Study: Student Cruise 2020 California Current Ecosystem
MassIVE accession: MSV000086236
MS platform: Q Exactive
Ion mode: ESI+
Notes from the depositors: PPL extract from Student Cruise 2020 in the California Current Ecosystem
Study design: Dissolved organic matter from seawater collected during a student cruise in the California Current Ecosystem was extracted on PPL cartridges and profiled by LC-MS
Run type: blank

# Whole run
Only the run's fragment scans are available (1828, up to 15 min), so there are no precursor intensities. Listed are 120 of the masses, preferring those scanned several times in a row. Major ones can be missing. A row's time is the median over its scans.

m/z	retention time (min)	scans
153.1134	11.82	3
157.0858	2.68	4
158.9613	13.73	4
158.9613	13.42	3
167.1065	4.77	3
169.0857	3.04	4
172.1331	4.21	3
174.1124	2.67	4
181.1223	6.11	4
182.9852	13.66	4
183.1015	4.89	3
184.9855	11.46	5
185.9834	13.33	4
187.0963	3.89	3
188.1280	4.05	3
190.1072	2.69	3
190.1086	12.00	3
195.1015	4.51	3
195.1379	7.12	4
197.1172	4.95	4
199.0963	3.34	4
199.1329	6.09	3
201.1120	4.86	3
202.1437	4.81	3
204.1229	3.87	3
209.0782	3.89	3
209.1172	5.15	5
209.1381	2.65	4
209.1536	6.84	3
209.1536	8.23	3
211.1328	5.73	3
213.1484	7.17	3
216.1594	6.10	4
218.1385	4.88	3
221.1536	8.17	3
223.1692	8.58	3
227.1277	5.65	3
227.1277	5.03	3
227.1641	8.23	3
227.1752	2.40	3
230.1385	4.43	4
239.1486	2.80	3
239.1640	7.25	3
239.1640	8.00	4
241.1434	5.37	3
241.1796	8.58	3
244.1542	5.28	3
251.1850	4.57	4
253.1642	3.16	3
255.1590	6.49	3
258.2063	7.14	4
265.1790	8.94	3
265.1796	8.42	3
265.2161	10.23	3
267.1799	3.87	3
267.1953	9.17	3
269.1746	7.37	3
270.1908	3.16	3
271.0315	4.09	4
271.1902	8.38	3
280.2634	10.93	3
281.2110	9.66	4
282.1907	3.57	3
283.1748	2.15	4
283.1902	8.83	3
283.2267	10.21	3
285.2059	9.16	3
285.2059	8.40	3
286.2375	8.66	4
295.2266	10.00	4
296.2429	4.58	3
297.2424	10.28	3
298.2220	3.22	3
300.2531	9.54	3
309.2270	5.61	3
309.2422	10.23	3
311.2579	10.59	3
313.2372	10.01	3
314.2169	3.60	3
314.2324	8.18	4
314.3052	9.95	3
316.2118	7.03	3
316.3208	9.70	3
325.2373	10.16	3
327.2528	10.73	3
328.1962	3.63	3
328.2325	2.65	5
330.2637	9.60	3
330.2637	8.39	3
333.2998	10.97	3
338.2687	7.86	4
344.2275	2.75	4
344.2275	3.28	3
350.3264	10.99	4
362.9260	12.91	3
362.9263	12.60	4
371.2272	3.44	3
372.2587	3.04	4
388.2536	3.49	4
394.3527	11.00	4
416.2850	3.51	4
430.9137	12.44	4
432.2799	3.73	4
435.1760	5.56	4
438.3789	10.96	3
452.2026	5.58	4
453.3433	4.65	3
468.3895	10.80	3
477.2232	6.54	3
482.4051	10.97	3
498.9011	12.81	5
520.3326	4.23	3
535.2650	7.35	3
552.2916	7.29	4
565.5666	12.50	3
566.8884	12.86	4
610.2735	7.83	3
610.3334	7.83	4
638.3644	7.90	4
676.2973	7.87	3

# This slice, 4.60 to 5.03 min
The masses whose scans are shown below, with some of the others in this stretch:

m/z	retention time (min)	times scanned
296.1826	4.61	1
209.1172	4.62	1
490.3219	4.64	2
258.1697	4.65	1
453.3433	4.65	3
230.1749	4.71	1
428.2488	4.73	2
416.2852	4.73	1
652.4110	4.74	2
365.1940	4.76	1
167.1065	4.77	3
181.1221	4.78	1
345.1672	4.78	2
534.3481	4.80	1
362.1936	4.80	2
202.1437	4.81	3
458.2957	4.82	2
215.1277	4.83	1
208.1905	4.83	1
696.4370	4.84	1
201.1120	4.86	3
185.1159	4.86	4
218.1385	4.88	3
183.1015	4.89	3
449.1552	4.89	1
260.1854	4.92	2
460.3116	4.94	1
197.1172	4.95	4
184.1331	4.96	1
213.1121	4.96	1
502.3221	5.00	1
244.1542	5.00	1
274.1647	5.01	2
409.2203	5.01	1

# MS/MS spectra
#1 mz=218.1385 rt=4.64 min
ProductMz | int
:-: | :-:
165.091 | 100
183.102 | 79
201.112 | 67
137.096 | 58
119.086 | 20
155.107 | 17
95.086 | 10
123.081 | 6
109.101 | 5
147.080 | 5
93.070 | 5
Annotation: Ion formula C10H20NO4+; adduct and structure open. (p = 1.00).
Peaks: 93.070 = C7H9+ | 95.086 = C7H11+ | 109.101 = C8H13+ | 119.086 = C9H11+ | 123.081 = C8H11O+ | 137.096 = C9H13O+ | 147.080 = C10H11O+ | 155.107 = C9H15O2+ (CH5NO2 lost) | 165.091 = C10H13O2+ (2 H2O + NH3 lost) | 183.102 = C10H15O3+ (H2O + NH3 lost) | 201.112 = C10H17O4+ (NH3 lost)

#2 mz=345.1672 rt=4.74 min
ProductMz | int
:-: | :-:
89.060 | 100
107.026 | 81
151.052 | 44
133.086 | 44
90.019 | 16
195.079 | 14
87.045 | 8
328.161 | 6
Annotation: [M+H]+ of C14H29ClO7; best candidate, uncertain: OCCOCCOCCOCCOCCOCCOCCCl. (p = 0.56). Likely class: Organooxygen compounds.
Peaks: 87.045 = C4H7O2+ | 89.060 = C4H9O2+ | 107.026 = C4H8ClO+ | 133.086 = C6H13O3+ | 151.052 = C6H12ClO2+ | 195.079 = C8H16ClO3+
Candidates for C14H29ClO7 [M+H]+, with the chance of each: OCCOCCOCCOCCOCCOCCOCCCl 56% | not listed 44%

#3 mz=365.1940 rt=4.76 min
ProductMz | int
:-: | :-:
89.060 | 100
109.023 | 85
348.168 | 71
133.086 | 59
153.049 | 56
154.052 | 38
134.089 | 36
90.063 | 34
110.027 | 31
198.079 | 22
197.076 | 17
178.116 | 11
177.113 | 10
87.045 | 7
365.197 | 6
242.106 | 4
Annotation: Precursor loses NH3 to 348.168. Low-mass fragments fit 133.086 C6H13O3+, 89.060 C4H9O2+, 87.045 C4H7O2+. Formula: undetermined. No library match.

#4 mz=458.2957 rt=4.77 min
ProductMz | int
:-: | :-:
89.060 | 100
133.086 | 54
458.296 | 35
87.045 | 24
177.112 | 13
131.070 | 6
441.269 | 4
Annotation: C20H44NO10+; most likely C20H40O10 as [M+NH4]+. No structure assigned. (p = 0.92).
Peaks: 87.045 = C4H7O2+ | 89.060 = C4H9O2+ | 131.070 = C6H11O3+ | 133.086 = C6H13O3+ | 177.112 = C8H17O4+ | 458.296 = C20H44NO10+ (precursor)
Candidates, with the chance of each: 1,4,7,10,13,16,19,22,25,28-decaoxacyclotriacontane, C1COCCOCCOCCOCCOCCOCCOCCOCCOCCO1 as [M+NH4]+ 15% | NCCOCCOCCOCCOCCOCCOCCOCCOCCOCCO as [M+H]+ 11% | C=COCCOCCOCCOCCOCCOCCOCCOCCOCCO as [M+NH4]+ (in silico) 8% | not listed 66%

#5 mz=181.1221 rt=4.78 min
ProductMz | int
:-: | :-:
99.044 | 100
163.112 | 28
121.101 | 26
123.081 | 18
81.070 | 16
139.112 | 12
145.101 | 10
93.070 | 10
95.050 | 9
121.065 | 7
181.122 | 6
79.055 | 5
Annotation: Ion formula C11H17O2+; adduct and structure open. (p = 1.00).
Peaks: 79.055 = C6H7+ | 81.070 = C6H9+ | 93.070 = C7H9+ (C4H8O2 lost) | 95.050 = C6H7O+ (C5H10O lost) | 99.044 = C5H7O2+ (C6H10 lost) | 121.065 = C8H9O+ (C3H8O lost) | 123.081 = C8H11O+ (C3H6O lost) | 139.112 = C9H15O+ (C2H2O lost) | 145.101 = C11H13+ (2 H2O lost) | 163.112 = C11H15O+ (H2O lost) | 181.122 = C11H17O2+ (precursor)

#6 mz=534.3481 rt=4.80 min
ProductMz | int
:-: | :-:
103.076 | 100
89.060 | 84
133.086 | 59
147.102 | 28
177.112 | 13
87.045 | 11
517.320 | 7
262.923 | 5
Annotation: [M+NH4]+ of C23H48O12, probably COCCOCCOCCOCCOCCOCCOCCOCCOCCOCCOCCO. (p = 0.77). Likely class: Organooxygen compounds.
Peaks: 87.045 = C4H7O2+ | 89.060 = C4H9O2+ | 103.076 = C5H11O2+ (piece *CCOCCOC) | 133.086 = C6H13O3+ | 147.102 = C7H15O3+ (piece *CCOCCOCCOC) | 177.112 = C8H17O4+
Candidates for C23H48O12 [M+NH4]+, with the chance of each: COCCOCCOCCOCCOCCOCCOCCOCCOCCOCCOCCO 77% | not listed 23%

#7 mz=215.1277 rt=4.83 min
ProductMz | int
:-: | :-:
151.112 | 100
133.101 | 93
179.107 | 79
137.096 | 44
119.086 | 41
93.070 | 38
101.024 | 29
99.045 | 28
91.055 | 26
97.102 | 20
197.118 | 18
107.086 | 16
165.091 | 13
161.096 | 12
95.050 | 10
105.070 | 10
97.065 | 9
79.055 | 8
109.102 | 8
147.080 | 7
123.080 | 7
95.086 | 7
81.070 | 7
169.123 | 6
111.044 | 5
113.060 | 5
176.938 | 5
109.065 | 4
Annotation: Tentatively the lipid FA 11:2;O2 (C11H18O4, [M+H]+). (p = 0.58).
Peaks: 79.055 = C6H7+ | 81.070 = C6H9+ | 91.055 = C7H7+ | 93.070 = C7H9+ | 95.050 = C6H7O+ | 95.086 = C7H11+ | 97.065 = C6H9O+ | 97.102 = C7H13+ | 99.045 = C5H7O2+ | 101.024 = C4H5O3+ | 105.070 = C8H9+ | 107.086 = C8H11+ | 109.065 = C7H9O+ | 109.102 = C8H13+ | 111.044 = C6H7O2+ | 113.060 = C6H9O2+ | 119.086 = C9H11+ | 123.080 = C8H11O+ (C3H8O3 lost) | 133.101 = C10H13+ | 137.096 = C9H13O+ (C2H6O3 lost) | 147.080 = C10H11O+ | 151.112 = C10H15O+ (CH2O2 + H2O lost) | 161.096 = C11H13O+ (3 H2O lost) | 165.091 = C10H13O2+ | 169.123 = C10H17O2+ (CH2O2 lost) | 179.107 = C11H15O2+ (2 H2O lost) | 197.118 = C11H17O3+ (H2O lost)

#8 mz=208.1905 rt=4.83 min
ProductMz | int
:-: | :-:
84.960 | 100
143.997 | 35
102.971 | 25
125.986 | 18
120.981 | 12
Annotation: Best ion formula, uncertain: C10H26NO3+. This spectrum alone may not be enough to confirm it. Some main peaks are unassigned, so the spectrum may be mixed.

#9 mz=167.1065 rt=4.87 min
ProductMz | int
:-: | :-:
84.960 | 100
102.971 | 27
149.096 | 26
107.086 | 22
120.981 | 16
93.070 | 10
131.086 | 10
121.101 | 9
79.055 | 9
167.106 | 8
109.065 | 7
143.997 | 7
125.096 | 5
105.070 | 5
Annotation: Ion formula C10H15O2+; adduct and structure open. May be an in-source fragment. Some main peaks are unassigned, so the spectrum may be mixed.

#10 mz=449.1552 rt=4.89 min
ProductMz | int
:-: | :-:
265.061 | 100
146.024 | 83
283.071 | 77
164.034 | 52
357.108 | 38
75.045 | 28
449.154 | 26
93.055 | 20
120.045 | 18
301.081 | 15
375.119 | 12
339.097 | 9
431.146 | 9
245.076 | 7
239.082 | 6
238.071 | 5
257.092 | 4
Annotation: Low-mass fragments fit 93.055 C3H9O3+, 75.045 C3H7O2+. Formula: undetermined. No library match.

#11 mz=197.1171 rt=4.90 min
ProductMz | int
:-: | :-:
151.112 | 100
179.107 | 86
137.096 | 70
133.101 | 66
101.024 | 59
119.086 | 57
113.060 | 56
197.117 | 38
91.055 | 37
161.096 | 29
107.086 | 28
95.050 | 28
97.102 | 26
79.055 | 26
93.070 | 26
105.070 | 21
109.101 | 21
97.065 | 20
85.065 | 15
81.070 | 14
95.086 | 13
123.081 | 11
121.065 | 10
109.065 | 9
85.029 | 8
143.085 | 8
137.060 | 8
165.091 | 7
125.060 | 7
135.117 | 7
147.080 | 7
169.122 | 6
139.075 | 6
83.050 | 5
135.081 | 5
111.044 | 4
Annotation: Ion formula C11H17O3+; adduct and structure open. (p = 1.00).
Peaks: 79.055 = C6H7+ | 81.070 = C6H9+ | 83.050 = C5H7O+ | 85.029 = C4H5O2+ | 85.065 = C5H9O+ | 91.055 = C7H7+ | 93.070 = C7H9+ | 95.050 = C6H7O+ | 95.086 = C7H11+ | 97.065 = C6H9O+ | 97.102 = C7H13+ | 101.024 = C4H5O3+ (C7H12 lost) | 105.070 = C8H9+ (C3H8O3 lost) | 107.086 = C8H11+ (C3H6O3 lost) | 109.065 = C7H9O+ (C4H8O2 lost) | 109.101 = C8H13+ (C3H4O3 lost) | 111.044 = C6H7O2+ (C5H10O lost) | 113.060 = C6H9O2+ (C5H8O lost) | 119.086 = C9H11+ (C2H6O3 lost) | 121.065 = C8H9O+ (C3H8O2 lost) | 123.081 = C8H11O+ (C3H6O2 lost) | 125.060 = C7H9O2+ (C4H8O lost) | 133.101 = C10H13+ (CH2O2 + H2O lost) | 135.081 = C9H11O+ (C2H6O2 lost) | 135.117 = C10H15+ (CH2O3 lost) | 137.060 = C8H9O2+ (C3H8O lost) | 137.096 = C9H13O+ (C2H4O2 lost) | 139.075 = C8H11O2+ (C3H6O lost) | 143.085 = C11H11+ (3 H2O lost) | 147.080 = C10H11O+ | 151.112 = C10H15O+ (CH2O2 lost) | 161.096 = C11H13O+ (2 H2O lost) | 165.091 = C10H13O2+ (CH4O lost) | 169.122 = C10H17O2+ (CO lost) | 179.107 = C11H15O2+ (H2O lost) | 197.117 = C11H17O3+ (precursor)

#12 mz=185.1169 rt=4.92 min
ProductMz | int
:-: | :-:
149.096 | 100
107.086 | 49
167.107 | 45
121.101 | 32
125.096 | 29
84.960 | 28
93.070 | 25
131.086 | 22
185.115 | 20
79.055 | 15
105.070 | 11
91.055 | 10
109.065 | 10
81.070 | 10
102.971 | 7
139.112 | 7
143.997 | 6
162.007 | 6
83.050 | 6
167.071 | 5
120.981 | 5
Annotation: Ion formula C10H17O3+; adduct and structure open. (p = 1.00).
Peaks: 79.055 = C6H7+ | 81.070 = C6H9+ | 83.050 = C5H7O+ | 91.055 = C7H7+ | 93.070 = C7H9+ (C3H8O3 lost) | 105.070 = C8H9+ | 107.086 = C8H11+ (C2H6O3 lost) | 109.065 = C7H9O+ (C3H8O2 lost) | 125.096 = C8H13O+ (C2H4O2 lost) | 131.086 = C10H11+ (3 H2O lost) | 139.112 = C9H15O+ (CH2O2 lost) | 149.096 = C10H13O+ (2 H2O lost) | 167.107 = C10H15O2+ (H2O lost)

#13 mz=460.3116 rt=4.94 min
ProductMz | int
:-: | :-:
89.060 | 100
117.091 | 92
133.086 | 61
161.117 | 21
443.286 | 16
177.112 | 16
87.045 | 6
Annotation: [M+NH4]+ of C20H42O10, probably PEG-10EO, CCOCCOCCOCCOCCOCCOCCOCCOCCOCCO. (p = 0.73). Likely class: Organooxygen compounds.
Peaks: 87.045 = C4H7O2+ | 89.060 = C4H9O2+ | 117.091 = C6H13O2+ (piece *CCOCCOCC) | 133.086 = C6H13O3+ | 161.117 = C8H17O3+ (piece *CCOCCOCCOCC) | 177.112 = C8H17O4+ | 443.286 = C20H43O10+ (NH3 lost)
Candidates for C20H42O10 [M+NH4]+, with the chance of each: PEG-10EO, CCOCCOCCOCCOCCOCCOCCOCCOCCOCCO 73% | not listed 27%

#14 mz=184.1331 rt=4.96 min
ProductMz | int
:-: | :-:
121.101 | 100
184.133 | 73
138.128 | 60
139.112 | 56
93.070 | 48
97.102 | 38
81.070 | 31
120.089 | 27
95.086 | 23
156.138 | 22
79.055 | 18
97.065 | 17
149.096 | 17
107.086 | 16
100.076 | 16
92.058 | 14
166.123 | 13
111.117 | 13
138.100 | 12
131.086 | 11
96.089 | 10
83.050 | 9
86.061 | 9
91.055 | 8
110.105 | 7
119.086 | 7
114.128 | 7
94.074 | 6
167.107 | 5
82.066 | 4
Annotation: Ion formula C10H18NO2+; adduct and structure open. (p = 1.00).
Peaks: 79.055 = C6H7+ | 81.070 = C6H9+ | 82.066 = C5H8N+ | 83.050 = C5H7O+ | 86.061 = C4H8NO+ (C6H10O lost) | 91.055 = C7H7+ | 93.070 = C7H9+ (C3H9NO2 lost) | 95.086 = C7H11+ (C3H7NO2 lost) | 97.065 = C6H9O+ (C4H9NO lost) | 97.102 = C7H13+ (C3H5NO2 lost) | 100.076 = C5H10NO+ (C5H8O lost) | 107.086 = C8H11+ (C2H7NO2 lost) | 111.117 = C8H15+ (C2H3NO2 lost) | 114.128 = C7H16N+ (C3H2O2 lost) | 119.086 = C9H11+ | 131.086 = C10H11+ (2 H2O + NH3 lost) | 138.128 = C9H16N+ (CH2O2 lost) | 139.112 = C9H15O+ (CH3NO lost) | 149.096 = C10H13O+ (H2O + NH3 lost) | 156.138 = C9H18NO+ (CO lost) | 166.123 = C10H16NO+ (H2O lost) | 167.107 = C10H15O2+ (NH3 lost) | 184.133 = C10H18NO2+ (precursor)

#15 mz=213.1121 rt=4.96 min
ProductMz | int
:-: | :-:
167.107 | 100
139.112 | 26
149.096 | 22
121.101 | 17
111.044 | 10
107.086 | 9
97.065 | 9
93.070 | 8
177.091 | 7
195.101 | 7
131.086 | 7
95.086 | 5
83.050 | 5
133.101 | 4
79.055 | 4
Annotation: C11H17O4+; most likely C11H16O4 as [M+H]+. No structure assigned. (p = 0.85).
Peaks: 79.055 = C6H7+ | 83.050 = C5H7O+ | 93.070 = C7H9+ | 95.086 = C7H11+ | 97.065 = C6H9O+ | 107.086 = C8H11+ | 111.044 = C6H7O2+ | 131.086 = C10H11+ | 133.101 = C10H13+ (CH4O4 lost) | 139.112 = C9H15O+ (C2H2O3 lost) | 149.096 = C10H13O+ (CH2O2 + H2O lost) | 167.107 = C10H15O2+ (CH2O2 lost) | 177.091 = C11H13O2+ (2 H2O lost) | 195.101 = C11H15O3+ (H2O lost)
Candidates for C11H16O4 [M+H]+, with the chance of each: 3,4-Methyleneazelaic acid, C=C(CCCCC(=O)O)C(=C)CC(=O)O 10% | not listed 90%

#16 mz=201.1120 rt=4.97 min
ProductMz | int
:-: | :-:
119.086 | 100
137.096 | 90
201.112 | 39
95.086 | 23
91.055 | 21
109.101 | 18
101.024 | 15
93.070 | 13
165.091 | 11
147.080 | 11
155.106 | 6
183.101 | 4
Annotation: C10H17O4+; most likely C10H16O4 as [M+H]+. No structure assigned. (p = 0.85).
Peaks: 91.055 = C7H7+ | 93.070 = C7H9+ | 95.086 = C7H11+ | 101.024 = C4H5O3+ | 109.101 = C8H13+ (C2H4O4 lost) | 119.086 = C9H11+ | 137.096 = C9H13O+ (CH2O2 + H2O lost) | 147.080 = C10H11O+ (3 H2O lost) | 155.106 = C9H15O2+ (CH2O2 lost) | 165.091 = C10H13O2+ (2 H2O lost) | 183.101 = C10H15O3+ (H2O lost) | 201.112 = C10H17O4+ (precursor)

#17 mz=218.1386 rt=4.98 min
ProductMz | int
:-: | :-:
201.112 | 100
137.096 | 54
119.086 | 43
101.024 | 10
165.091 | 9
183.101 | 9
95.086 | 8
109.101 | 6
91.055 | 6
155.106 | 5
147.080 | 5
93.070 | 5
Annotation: Appears at about the same time as scan 16, and together they fit one molecule, C10H16O4, as [M+H]+ there and [M+NH4]+ here. So this ion is probably C10H20NO4+.
Peaks: 91.055 = C7H7+ | 93.070 = C7H9+ | 95.086 = C7H11+ | 101.024 = C4H5O3+ | 109.101 = C8H13+ | 119.086 = C9H11+ | 137.096 = C9H13O+ | 147.080 = C10H11O+ | 155.106 = C9H15O2+ (CH5NO2 lost) | 165.091 = C10H13O2+ (2 H2O + NH3 lost) | 183.101 = C10H15O3+ (H2O + NH3 lost) | 201.112 = C10H17O4+ (NH3 lost)

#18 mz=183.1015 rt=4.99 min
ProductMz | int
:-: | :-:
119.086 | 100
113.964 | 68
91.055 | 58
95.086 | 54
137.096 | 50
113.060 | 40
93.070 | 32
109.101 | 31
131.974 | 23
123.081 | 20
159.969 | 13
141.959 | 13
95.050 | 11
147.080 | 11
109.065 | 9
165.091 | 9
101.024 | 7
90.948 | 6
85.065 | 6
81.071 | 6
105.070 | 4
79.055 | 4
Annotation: Elutes with scan 16, and the two masses fit one molecule, C10H16O4, as [M+H]+ there and [M+H-H2O]+ here. The ion is then C10H15O3+.
Peaks: 79.055 = C6H7+ | 81.071 = C6H9+ | 85.065 = C5H9O+ (C5H6O2 lost) | 91.055 = C7H7+ (C3H8O3 lost) | 93.070 = C7H9+ (C3H6O3 lost) | 95.050 = C6H7O+ (C4H8O2 lost) | 95.086 = C7H11+ (C3H4O3 lost) | 101.024 = C4H5O3+ (C6H10 lost) | 105.070 = C8H9+ (C2H6O3 lost) | 109.065 = C7H9O+ (C3H6O2 lost) | 109.101 = C8H13+ (C2H2O3 lost) | 113.060 = C6H9O2+ (C4H6O lost) | 119.086 = C9H11+ (CH2O2 + H2O lost) | 123.081 = C8H11O+ (C2H4O2 lost) | 137.096 = C9H13O+ (CH2O2 lost) | 147.080 = C10H11O+ (2 H2O lost) | 165.091 = C10H13O2+ (H2O lost)

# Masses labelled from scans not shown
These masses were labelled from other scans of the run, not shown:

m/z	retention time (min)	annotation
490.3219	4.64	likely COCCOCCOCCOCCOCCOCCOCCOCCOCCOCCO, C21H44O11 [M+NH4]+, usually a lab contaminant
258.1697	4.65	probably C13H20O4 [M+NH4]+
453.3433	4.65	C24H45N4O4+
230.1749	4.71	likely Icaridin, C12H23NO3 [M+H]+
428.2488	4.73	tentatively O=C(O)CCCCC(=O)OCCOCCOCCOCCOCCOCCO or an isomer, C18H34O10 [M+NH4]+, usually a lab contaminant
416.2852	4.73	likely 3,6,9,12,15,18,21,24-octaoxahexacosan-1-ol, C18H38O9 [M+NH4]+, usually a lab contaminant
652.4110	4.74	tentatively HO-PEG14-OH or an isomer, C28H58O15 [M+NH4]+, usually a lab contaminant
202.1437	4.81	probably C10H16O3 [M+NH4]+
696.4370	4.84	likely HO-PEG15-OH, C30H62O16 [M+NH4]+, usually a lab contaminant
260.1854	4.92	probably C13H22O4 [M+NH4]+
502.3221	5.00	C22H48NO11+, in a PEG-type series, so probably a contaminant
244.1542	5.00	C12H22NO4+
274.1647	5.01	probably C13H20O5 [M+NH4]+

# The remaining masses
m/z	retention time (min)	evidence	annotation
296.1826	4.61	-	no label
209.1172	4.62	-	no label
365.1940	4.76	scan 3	no label
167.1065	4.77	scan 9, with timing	probably [M+H-H2O]+ of the molecule that gives 202.1437 (C10H16O3)
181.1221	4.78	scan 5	C11H17O2+
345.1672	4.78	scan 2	tentatively OCCOCCOCCOCCOCCOCCOCCCl, C14H29ClO7 [M+H]+, usually a lab contaminant
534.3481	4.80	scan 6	likely COCCOCCOCCOCCOCCOCCOCCOCCOCCOCCOCCO, C23H48O12 [M+NH4]+, usually a lab contaminant
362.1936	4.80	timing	probably [M+NH4]+ of the molecule that gives 345.1672 (tentatively OCCOCCOCCOCCOCCOCCOCCCl), usually a lab contaminant
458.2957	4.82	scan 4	probably C20H40O10 [M+NH4]+, in a PEG-type series, so probably a contaminant
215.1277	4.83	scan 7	tentatively FA 11:2;O2, C11H18O4 [M+H]+
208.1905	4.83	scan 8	tentatively C10H26NO3+ (the spectrum may be mixed)
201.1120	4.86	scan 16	probably C10H16O4 [M+H]+
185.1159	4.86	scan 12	C10H17O3+
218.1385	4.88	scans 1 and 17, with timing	probably [M+NH4]+ of the molecule that gives 201.1120 (C10H16O4)
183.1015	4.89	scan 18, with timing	probably [M+H-H2O]+ of the molecule that gives 201.1120 (C10H16O4)
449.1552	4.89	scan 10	no label
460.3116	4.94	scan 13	likely PEG-10EO, C20H42O10 [M+NH4]+, usually a lab contaminant
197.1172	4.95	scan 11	C11H17O3+
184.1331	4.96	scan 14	C10H18NO2+
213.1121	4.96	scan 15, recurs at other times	probably C11H16O4 [M+H]+ (perhaps background, or a peak's tail)
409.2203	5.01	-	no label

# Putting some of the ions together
- At 4.78 min, 2 masses probably come from one molecule, tentatively OCCOCCOCCOCCOCCOCCOCCCl (C14H29ClO7), usually a lab contaminant: 345.1672 [M+H]+ and 362.1936 [M+NH4]+.
- At 4.81 min, 2 masses probably come from one molecule, C10H16O3: 202.1437 [M+NH4]+ and 167.1065 [M+H-H2O]+.
- At 4.86 min, 3 masses probably come from one molecule, C10H16O4: 201.1120 [M+H]+, 218.1385 [M+NH4]+ and 183.1015 [M+H-H2O]+.